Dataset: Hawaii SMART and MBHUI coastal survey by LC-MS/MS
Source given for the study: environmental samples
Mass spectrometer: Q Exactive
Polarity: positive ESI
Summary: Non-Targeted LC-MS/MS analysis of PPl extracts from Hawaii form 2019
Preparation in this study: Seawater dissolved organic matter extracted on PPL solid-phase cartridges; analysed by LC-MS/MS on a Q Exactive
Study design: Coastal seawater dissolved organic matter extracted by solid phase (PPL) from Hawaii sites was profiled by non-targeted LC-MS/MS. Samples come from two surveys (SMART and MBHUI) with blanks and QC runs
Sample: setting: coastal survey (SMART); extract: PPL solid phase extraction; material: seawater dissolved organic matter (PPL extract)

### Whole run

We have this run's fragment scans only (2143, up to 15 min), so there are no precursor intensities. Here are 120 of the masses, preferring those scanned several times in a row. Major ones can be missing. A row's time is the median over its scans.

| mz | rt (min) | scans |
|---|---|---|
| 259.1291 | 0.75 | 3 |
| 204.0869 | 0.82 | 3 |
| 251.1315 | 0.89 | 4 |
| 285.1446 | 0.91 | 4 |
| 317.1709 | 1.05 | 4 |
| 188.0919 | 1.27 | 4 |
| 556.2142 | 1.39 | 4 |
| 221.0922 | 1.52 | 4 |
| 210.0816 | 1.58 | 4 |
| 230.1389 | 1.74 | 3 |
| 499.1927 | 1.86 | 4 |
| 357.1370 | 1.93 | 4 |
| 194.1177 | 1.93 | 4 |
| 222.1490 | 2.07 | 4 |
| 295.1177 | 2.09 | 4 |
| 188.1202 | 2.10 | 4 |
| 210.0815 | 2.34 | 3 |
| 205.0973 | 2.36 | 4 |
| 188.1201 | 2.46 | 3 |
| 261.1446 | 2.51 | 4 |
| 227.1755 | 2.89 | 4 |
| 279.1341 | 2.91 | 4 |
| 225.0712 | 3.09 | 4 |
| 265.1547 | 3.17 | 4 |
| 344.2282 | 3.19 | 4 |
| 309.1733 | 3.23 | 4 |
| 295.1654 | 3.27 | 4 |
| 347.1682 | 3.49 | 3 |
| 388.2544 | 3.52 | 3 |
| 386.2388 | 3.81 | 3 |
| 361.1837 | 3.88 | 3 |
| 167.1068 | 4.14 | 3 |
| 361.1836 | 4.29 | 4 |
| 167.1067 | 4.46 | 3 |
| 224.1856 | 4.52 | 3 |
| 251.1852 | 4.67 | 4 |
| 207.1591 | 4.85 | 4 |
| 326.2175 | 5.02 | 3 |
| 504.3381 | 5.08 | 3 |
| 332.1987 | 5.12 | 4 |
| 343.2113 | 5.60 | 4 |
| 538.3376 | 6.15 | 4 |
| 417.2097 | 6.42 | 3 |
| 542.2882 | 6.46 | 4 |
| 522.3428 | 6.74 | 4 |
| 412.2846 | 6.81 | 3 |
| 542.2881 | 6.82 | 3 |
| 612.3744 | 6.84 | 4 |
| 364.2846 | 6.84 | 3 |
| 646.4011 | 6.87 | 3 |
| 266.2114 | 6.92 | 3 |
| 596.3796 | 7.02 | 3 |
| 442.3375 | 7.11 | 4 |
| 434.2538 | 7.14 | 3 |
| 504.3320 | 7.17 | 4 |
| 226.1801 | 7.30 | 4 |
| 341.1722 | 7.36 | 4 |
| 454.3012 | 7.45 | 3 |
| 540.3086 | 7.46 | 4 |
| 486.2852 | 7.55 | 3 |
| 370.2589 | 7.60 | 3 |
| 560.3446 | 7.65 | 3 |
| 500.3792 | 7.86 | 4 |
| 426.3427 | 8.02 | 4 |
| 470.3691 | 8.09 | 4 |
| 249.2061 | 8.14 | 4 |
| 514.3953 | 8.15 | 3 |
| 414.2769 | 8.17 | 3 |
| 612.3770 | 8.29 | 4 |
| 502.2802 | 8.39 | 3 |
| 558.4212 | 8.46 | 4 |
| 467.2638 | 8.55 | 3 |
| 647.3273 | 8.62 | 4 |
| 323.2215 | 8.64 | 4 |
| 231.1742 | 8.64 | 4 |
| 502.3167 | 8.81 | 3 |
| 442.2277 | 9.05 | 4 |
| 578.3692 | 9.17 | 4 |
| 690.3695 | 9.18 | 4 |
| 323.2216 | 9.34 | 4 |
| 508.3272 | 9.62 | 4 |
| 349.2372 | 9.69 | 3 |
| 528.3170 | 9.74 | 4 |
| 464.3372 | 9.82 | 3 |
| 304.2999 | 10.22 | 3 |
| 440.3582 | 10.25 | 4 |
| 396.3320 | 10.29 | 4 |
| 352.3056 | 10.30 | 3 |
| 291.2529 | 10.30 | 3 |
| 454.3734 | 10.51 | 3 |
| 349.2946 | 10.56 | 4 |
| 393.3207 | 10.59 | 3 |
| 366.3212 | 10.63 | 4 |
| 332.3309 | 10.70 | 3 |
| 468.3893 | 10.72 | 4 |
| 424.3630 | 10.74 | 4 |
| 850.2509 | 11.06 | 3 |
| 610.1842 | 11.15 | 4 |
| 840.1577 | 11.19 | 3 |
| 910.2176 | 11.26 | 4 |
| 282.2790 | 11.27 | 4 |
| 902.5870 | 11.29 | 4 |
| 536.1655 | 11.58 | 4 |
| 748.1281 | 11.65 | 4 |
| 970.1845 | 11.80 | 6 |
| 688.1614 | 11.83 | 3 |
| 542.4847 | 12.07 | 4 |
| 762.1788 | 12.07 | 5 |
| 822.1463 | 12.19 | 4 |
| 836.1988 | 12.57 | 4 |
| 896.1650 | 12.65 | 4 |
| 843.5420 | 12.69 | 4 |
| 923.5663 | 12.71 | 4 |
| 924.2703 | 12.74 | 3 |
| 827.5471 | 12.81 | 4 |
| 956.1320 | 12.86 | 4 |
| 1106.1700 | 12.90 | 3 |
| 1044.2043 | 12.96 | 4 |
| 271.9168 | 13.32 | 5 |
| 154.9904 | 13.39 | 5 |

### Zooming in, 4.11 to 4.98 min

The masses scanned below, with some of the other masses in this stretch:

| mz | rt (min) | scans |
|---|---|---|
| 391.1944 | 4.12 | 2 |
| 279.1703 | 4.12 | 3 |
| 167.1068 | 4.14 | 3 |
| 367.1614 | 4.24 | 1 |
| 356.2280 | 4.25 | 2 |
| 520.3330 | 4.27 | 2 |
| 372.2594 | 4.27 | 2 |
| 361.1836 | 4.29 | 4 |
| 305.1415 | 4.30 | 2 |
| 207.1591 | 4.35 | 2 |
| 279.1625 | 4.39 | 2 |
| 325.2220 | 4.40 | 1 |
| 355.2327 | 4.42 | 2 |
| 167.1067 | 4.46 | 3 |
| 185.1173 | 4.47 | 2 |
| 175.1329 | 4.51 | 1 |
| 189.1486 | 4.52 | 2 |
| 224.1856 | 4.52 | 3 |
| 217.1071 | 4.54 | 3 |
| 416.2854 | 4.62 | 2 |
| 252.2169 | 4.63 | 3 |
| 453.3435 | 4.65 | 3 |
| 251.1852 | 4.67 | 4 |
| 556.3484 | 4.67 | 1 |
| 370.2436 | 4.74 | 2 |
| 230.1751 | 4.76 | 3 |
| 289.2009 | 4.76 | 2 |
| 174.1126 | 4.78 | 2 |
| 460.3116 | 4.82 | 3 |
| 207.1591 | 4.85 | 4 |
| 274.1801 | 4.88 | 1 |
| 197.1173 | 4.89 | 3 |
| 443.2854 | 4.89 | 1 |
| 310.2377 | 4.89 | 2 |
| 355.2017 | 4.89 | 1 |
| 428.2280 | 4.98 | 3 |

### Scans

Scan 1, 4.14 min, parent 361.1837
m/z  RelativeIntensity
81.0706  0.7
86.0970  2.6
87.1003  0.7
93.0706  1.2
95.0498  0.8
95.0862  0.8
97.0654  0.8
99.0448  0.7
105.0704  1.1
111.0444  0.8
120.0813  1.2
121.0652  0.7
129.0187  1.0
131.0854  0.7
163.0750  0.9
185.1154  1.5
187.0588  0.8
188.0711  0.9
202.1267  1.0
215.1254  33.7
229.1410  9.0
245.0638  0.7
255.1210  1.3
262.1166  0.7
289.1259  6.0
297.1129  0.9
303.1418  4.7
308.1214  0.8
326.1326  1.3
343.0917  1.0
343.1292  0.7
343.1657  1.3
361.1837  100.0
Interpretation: Tentative composition C15H30NaO8+. Confidence 0.53.
Peak assignments:
- 185.1154 C8H18NaO3+ loss of C7H12O5
- 215.1254 C9H20NaO4+ loss of C6H10O4
- 229.1410 C10H22NaO4+ loss of C5H8O4
- 289.1259 C11H22NaO7+ loss of C4H8O
- 303.1418 C12H24NaO7+ loss of C3H6O
- 361.1837 precursor

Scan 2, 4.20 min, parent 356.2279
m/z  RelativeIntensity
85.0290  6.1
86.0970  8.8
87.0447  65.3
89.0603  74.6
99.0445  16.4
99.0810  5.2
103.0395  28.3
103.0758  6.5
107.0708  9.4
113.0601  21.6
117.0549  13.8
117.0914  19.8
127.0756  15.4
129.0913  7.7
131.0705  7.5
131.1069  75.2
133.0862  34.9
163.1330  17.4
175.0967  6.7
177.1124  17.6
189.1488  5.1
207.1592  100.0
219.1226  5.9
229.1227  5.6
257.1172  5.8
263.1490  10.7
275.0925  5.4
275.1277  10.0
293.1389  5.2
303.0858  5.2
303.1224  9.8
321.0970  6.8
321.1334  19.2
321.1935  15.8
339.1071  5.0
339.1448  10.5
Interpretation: Ion C15H34NO8+, likely [M+NH4]+ of C15H30O8; structure open. Confidence 0.81.
Peak assignments:
- 85.0290 C4H5O2+
- 87.0447 C4H7O2+
- 89.0603 C4H9O2+
- 99.0445 C5H7O2+
- 99.0810 C6H11O+
- 103.0395 C4H7O3+
- 103.0758 C5H11O2+
- 107.0708 C4H11O3+
- 113.0601 C6H9O2+
- 117.0549 C5H9O3+
- 117.0914 C6H13O2+
- 127.0756 C7H11O2+
- 129.0913 C7H13O2+
- 131.0705 C6H11O3+
- 131.1069 C7H15O2+
- 133.0862 C6H13O3+
- 163.1330 C8H19O3+ loss of C7H15NO5
- 175.0967 C8H15O4+
- 177.1124 C8H17O4+ loss of C7H17NO4
- 189.1488 C10H21O3+ loss of C5H13NO5
- 207.1592 C10H23O4+ loss of C5H11NO4
- 263.1490 C12H23O6+

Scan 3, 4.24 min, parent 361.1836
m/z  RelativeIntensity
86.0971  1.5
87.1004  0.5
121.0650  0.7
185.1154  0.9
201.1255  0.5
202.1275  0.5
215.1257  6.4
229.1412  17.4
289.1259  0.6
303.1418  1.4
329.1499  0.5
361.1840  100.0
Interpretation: Comes out with scan 2, and the two masses fit one molecule, C15H30O8, as [M+NH4]+ there and [M+Na]+ here. So this ion is probably C15H30NaO8+.
Peak assignments:
- 121.0650 C8H9O+
- 185.1154 C8H18NaO3+ loss of C7H12O5
- 215.1257 C9H20NaO4+ loss of C6H10O4
- 229.1412 C10H22NaO4+ loss of C5H8O4
- 303.1418 C12H24NaO7+ loss of C3H6O
- 361.1840 precursor

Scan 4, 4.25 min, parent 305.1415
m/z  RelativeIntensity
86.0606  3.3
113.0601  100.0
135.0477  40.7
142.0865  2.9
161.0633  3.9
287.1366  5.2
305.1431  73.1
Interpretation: Tentative composition C14H25O5S+. Confidence 0.76.
Peak assignments:
- 113.0601 C6H9O2+ loss of C8H16O3S
- 135.0477 C5H11O2S+ loss of C9H14O3
- 305.1431 precursor

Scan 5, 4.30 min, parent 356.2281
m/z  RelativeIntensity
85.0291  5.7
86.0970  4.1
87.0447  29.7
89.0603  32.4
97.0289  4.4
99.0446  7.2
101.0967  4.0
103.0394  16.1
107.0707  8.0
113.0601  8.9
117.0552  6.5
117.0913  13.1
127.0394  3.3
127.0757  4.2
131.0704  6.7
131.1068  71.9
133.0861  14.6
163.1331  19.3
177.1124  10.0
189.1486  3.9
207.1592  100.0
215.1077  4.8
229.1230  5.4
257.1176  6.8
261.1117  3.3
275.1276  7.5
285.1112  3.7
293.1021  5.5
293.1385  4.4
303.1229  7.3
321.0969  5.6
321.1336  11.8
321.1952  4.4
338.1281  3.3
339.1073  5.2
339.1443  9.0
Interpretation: Ion C15H34NO8+, likely [M+NH4]+ of C15H30O8; structure open. Confidence 0.81.
Peak assignments:
- 85.0291 C4H5O2+
- 87.0447 C4H7O2+
- 89.0603 C4H9O2+
- 97.0289 C5H5O2+
- 99.0446 C5H7O2+
- 101.0967 C6H13O+
- 103.0394 C4H7O3+
- 107.0707 C4H11O3+
- 113.0601 C6H9O2+
- 117.0552 C5H9O3+
- 117.0913 C6H13O2+
- 127.0757 C7H11O2+
- 131.0704 C6H11O3+
- 131.1068 C7H15O2+
- 133.0861 C6H13O3+
- 163.1331 C8H19O3+ loss of C7H15NO5
- 177.1124 C8H17O4+ loss of C7H17NO4
- 207.1592 C10H23O4+ loss of C5H11NO4

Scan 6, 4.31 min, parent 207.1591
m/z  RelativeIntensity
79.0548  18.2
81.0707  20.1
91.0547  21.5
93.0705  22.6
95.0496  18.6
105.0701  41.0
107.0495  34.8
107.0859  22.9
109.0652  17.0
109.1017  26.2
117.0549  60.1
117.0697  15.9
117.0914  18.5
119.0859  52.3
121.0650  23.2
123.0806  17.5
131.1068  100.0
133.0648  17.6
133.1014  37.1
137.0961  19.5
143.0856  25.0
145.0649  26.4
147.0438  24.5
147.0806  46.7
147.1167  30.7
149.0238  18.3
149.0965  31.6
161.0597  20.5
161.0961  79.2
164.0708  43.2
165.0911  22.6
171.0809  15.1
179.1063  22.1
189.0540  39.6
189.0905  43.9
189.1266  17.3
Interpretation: Ion C10H23O4+, likely [M+H]+ of C10H22O4; structure open.

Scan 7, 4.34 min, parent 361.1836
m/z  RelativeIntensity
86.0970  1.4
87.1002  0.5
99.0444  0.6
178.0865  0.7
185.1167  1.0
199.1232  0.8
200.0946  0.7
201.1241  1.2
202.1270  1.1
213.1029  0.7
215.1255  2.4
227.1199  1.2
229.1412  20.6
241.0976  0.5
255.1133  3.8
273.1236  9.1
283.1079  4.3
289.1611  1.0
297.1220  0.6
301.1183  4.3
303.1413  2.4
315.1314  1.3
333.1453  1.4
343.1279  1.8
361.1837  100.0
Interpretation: Comes out with scan 2, and together they fit one molecule, C15H30O8, as [M+NH4]+ there and [M+Na]+ here. The ion is then C15H30NaO8+.
Peak assignments:
- 215.1255 C9H20NaO4+ loss of C6H10O4
- 229.1412 C10H22NaO4+ loss of C5H8O4
- 303.1413 C12H24NaO7+ loss of C3H6O
- 361.1837 precursor

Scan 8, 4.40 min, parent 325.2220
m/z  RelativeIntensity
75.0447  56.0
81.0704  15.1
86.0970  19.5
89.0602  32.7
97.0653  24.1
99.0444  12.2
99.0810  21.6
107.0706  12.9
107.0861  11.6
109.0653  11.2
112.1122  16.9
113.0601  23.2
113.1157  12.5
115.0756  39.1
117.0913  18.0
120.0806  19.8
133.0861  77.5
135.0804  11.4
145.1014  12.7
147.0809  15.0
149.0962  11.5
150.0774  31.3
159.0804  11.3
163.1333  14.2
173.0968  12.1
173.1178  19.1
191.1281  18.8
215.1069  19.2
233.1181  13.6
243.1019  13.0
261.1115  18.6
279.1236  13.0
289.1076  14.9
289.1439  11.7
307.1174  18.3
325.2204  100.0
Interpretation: Low-mass fragments fit 163.1333 C8H19O3+, 133.0861 C6H13O3+, 120.0806 C8H10N+, 117.0913 C6H13O2+, 115.0756 C6H11O2+, 113.0601 C6H9O2+, 112.1122 C7H14N+, 109.0653 C7H9O+, 107.0861 C8H11+, 107.0706 C4H11O3+, 99.0810 C6H11O+, 99.0444 C5H7O2+, 97.0653 C6H9O+, 89.0602 C4H9O2+, 86.0970 C5H12N+, 81.0704 C6H9+. Commonly read as 133.0861 (polyethylene glycol unit), 120.0806 (phenylalanine immonium), 89.0602 (polyethylene glycol unit), though other structures fit. No formula scored well. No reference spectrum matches.

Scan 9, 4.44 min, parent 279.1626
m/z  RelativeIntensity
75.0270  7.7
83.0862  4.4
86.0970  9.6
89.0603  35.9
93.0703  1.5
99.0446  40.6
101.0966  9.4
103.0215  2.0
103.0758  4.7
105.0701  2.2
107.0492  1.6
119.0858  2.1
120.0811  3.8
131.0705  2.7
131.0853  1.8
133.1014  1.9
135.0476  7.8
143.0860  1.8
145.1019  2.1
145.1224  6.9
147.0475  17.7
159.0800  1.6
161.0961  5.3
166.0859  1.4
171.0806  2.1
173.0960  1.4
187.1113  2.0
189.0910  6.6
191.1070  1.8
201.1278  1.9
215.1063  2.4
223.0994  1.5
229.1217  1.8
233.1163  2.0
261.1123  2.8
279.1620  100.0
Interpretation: Low-mass fragments fit 145.1224 C8H17O2+, 145.1019 C11H13+, 131.0705 C6H11O3+, 120.0811 C8H10N+, 119.0858 C9H11+, 105.0701 C8H9+, 103.0758 C5H11O2+, 101.0966 C6H13O+, 89.0603 C4H9O2+, 86.0970 C5H12N+, 83.0862 C6H11+. Commonly read as 89.0603 (polyethylene glycol unit), 86.0970 (leucine or isoleucine immonium), though other structures fit. No formula scored well. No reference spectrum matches.

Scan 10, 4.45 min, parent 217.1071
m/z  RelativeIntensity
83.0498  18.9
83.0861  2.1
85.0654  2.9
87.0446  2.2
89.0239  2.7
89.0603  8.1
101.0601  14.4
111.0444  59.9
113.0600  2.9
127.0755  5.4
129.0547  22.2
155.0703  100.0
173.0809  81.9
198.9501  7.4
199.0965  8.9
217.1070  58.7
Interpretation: [M+H]+ of C10H16O5; best candidate, uncertain: Lactone G (AA-DEG), O=C1CCCCC(=O)OCCOCCO1. Confidence 0.62.
Peak assignments:
- 83.0498 C5H7O+ loss of C5H10O4
- 89.0603 C4H9O2+ loss of C6H8O3
- 101.0601 C5H9O2+ loss of C5H8O3
- 111.0444 C6H7O2+ loss of C4H10O3
- 127.0755 C7H11O2+ loss of C3H6O3
- 129.0547 C6H9O3+ loss of C4H8O2
- 155.0703 C8H11O3+ loss of C2H6O2
- 173.0809 C8H13O4+ loss of C2H4O
- 199.0965 C10H15O4+ loss of H2O
- 217.1070 precursor
Candidates for C10H16O5 [M+H]+, with the chance of each:
- Lactone G (AA-DEG), O=C1CCCCC(=O)OCCOCCO1, p=0.62
- other, p=0.38

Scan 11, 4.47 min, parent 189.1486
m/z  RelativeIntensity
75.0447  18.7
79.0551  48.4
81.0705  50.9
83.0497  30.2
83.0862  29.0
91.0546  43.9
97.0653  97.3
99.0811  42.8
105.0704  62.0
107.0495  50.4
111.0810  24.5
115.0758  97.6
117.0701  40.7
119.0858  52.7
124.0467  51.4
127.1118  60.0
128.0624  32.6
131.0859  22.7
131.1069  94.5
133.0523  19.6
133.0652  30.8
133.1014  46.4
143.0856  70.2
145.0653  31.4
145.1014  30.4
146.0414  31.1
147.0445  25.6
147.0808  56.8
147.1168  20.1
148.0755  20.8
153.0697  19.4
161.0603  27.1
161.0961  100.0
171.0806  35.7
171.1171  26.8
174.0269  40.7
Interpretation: Ion C10H21O3+, likely [M+H]+ of C10H20O3; structure open.

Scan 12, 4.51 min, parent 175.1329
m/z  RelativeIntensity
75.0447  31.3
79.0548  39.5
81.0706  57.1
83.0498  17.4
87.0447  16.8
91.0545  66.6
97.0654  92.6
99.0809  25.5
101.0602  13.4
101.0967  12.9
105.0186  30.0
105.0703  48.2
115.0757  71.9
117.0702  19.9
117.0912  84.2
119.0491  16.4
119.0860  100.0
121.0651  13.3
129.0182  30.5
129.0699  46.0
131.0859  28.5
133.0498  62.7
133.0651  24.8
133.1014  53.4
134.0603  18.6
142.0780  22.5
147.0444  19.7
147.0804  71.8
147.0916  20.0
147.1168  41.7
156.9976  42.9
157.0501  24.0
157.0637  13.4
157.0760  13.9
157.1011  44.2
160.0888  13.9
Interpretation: Ion C9H19O3+, likely [M+H]+ of C9H18O3; structure open.

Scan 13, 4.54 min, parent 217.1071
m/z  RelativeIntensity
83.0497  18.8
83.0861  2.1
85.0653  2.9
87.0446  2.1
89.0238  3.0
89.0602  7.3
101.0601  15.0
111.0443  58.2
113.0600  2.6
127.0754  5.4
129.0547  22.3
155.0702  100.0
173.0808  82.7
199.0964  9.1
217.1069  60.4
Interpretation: [M+H]+ of C10H16O5; best candidate, uncertain: Lactone G (AA-DEG), O=C1CCCCC(=O)OCCOCCO1. Confidence 0.63.
Peak assignments:
- 83.0497 C5H7O+ loss of C5H10O4
- 89.0602 C4H9O2+ loss of C6H8O3
- 101.0601 C5H9O2+ loss of C5H8O3
- 111.0443 C6H7O2+ loss of C4H10O3
- 127.0754 C7H11O2+ loss of C3H6O3
- 129.0547 C6H9O3+ loss of C4H8O2
- 155.0702 C8H11O3+ loss of C2H6O2
- 173.0808 C8H13O4+ loss of C2H4O
- 199.0964 C10H15O4+ loss of H2O
- 217.1069 precursor
Candidates for C10H16O5 [M+H]+, with the chance of each:
- Lactone G (AA-DEG), O=C1CCCCC(=O)OCCOCCO1, p=0.63
- other, p=0.37

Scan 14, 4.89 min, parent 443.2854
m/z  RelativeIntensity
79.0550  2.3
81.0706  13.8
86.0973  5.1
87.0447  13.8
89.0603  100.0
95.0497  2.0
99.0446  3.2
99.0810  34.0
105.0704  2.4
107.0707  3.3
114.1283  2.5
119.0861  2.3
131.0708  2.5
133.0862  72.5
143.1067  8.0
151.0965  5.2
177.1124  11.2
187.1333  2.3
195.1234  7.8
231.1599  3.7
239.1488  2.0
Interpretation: Ion C20H43O10+, likely [M+H]+ of C20H42O10; structure open. Confidence 0.96.
Peak assignments:
- 81.0706 C6H9+
- 87.0447 C4H7O2+
- 89.0603 C4H9O2+
- 99.0810 C6H11O+
- 133.0862 C6H13O3+
- 143.1067 C8H15O2+
- 151.0965 C6H15O4+
- 177.1124 C8H17O4+
- 195.1234 C8H19O5+
Candidates for C20H42O10 [M+H]+, with the chance of each:
- CCC(CO)(COCCOCCOCCO)COCCOCCOCCOCCO (in silico), p=0.08
- CCC(COCCOCCO)(COCCOCCO)COCCOCCOCCO, p=0.07
- CCC(O)COCCOCCOCCOCCOCCOCCOCCOCCO, p=0.04
- OCCOCCOCCOCCOCCCCC(O)COCCOCCOCCO (in silico), p=0.03
- other, p=0.78

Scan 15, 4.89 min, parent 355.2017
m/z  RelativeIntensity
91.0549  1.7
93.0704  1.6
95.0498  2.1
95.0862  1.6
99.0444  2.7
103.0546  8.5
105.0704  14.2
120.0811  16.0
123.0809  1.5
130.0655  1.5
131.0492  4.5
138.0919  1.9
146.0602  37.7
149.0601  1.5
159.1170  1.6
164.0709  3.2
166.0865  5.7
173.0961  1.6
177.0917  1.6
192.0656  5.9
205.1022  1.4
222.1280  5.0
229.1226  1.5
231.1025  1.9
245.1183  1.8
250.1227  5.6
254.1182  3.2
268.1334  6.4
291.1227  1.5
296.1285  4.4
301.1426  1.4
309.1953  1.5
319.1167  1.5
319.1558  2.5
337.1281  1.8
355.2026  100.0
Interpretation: Ion formula C21H27N2O3+; adduct and structure open. Confidence 0.99.
Peak assignments:
- 91.0549 C7H7+
- 93.0704 C7H9+
- 95.0498 C6H7O+
- 95.0862 C7H11+
- 99.0444 C5H7O2+
- 103.0546 C8H7+
- 105.0704 C8H9+
- 120.0811 C8H10N+
- 131.0492 C9H7O+
- 138.0919 C8H12NO+
- 146.0602 C9H8NO+
- 159.1170 C12H15+ loss of C9H12N2O3
- 164.0709 C9H10NO2+ loss of C12H17NO
- 166.0865 C9H12NO2+ loss of C12H15NO
- 173.0961 C12H13O+ loss of C9H14N2O2
- 177.0917 C11H13O2+ loss of C10H14N2O
- 192.0656 C10H10NO3+ loss of C11H17N
- 222.1280 C16H16N+ loss of C5H11NO3
- 231.1025 C14H15O3+ loss of C7H12N2
- 245.1183 C15H17O3+ loss of C6H10N2
- 250.1227 C17H16NO+ loss of C4H11NO2
- 254.1182 C16H16NO2+ loss of C5H11NO
- 268.1334 C17H18NO2+ loss of C4H9NO
- 296.1285 C18H18NO3+ loss of C3H9N
- 355.2026 precursor

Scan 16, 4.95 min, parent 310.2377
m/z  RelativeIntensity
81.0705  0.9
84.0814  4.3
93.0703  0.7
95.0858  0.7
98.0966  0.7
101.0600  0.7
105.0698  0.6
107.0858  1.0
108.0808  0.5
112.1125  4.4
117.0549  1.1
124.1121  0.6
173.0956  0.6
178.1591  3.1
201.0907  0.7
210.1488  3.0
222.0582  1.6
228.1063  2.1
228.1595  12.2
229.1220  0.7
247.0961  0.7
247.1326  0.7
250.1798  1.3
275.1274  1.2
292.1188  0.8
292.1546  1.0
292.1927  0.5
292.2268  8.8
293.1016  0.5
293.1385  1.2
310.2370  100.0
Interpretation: Ion formula C18H32NO3+; adduct and structure open. Confidence 0.97.
Peak assignments:
- 81.0705 C6H9+
- 84.0814 C5H10N+
- 93.0703 C7H9+
- 95.0858 C7H11+
- 98.0966 C6H12N+
- 101.0600 C5H9O2+
- 105.0698 C8H9+
- 107.0858 C8H11+
- 108.0808 C7H10N+
- 112.1125 C7H14N+ loss of C11H18O3
- 117.0549 C5H9O3+ loss of C13H23N
- 124.1121 C8H14N+ loss of C10H18O3
- 178.1591 C12H20N+ loss of C6H12O3
- 210.1488 C12H20NO2+ loss of C6H12O
- 228.1595 C12H22NO3+ loss of C6H10
- 250.1798 C15H24NO2+ loss of C3H8O
- 292.2268 C18H30NO2+ loss of H2O
- 310.2370 precursor

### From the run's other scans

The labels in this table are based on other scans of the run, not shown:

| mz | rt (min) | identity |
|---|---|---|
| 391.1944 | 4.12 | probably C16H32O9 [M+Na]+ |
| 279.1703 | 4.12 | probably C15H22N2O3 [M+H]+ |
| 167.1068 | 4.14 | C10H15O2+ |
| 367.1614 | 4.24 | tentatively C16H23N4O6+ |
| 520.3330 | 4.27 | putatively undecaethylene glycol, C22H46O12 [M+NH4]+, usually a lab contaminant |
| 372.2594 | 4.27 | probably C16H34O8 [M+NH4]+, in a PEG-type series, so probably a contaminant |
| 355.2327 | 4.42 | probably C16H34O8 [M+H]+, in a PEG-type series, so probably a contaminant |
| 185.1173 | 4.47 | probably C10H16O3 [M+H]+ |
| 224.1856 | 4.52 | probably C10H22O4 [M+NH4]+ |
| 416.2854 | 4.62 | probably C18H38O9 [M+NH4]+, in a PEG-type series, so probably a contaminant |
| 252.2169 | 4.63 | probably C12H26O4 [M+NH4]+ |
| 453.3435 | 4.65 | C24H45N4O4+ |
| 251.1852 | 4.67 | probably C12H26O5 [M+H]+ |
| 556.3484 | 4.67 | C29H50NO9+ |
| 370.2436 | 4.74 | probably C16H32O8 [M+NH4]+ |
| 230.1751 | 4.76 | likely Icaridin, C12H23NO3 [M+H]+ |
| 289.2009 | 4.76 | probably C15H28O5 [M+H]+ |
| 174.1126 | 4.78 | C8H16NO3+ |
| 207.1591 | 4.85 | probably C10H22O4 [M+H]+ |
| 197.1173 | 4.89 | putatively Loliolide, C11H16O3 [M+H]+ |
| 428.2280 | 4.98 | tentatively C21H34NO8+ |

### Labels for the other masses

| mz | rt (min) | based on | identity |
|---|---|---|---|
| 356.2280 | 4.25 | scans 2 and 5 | probably C15H30O8 [M+NH4]+ |
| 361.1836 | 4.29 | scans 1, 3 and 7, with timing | probably [M+Na]+ of the molecule that gives 356.2280 (C15H30O8) |
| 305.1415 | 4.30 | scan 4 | tentatively C14H25O5S+ |
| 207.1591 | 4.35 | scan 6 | probably C10H22O4 [M+H]+ |
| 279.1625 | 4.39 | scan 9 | unknown |
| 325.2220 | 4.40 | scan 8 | unknown |
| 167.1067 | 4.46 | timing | probably [M+H-H2O]+ of the molecule that gives 185.1173 (C10H16O3) |
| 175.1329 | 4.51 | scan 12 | probably C9H18O3 [M+H]+ |
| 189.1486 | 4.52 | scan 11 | probably C10H20O3 [M+H]+ |
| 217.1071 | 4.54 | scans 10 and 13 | tentatively Lactone G (AA-DEG), C10H16O5 [M+H]+, usually a lab contaminant |
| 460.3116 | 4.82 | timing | probably [M+NH4]+ of the molecule that gives 443.2854 (C20H42O10), in a PEG-type series, so probably a contaminant |
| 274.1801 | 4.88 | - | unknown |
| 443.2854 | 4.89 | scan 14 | probably C20H42O10 [M+H]+, in a PEG-type series, so probably a contaminant |
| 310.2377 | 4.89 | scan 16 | C18H32NO3+ |
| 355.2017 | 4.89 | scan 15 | C21H27N2O3+ |

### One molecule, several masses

- At 4.25 min, 2 masses probably come from one molecule, C15H30O8: 356.2280 [M+NH4]+ and 361.1836 [M+Na]+.
- At 4.47 min, 2 masses probably come from one molecule, C10H16O3: 185.1173 [M+H]+ and 167.1067 [M+H-H2O]+.
- At 4.89 min, 2 masses probably come from one molecule, C20H42O10, in a PEG-type series, so probably a contaminant: 443.2854 [M+H]+ and 460.3116 [M+NH4]+.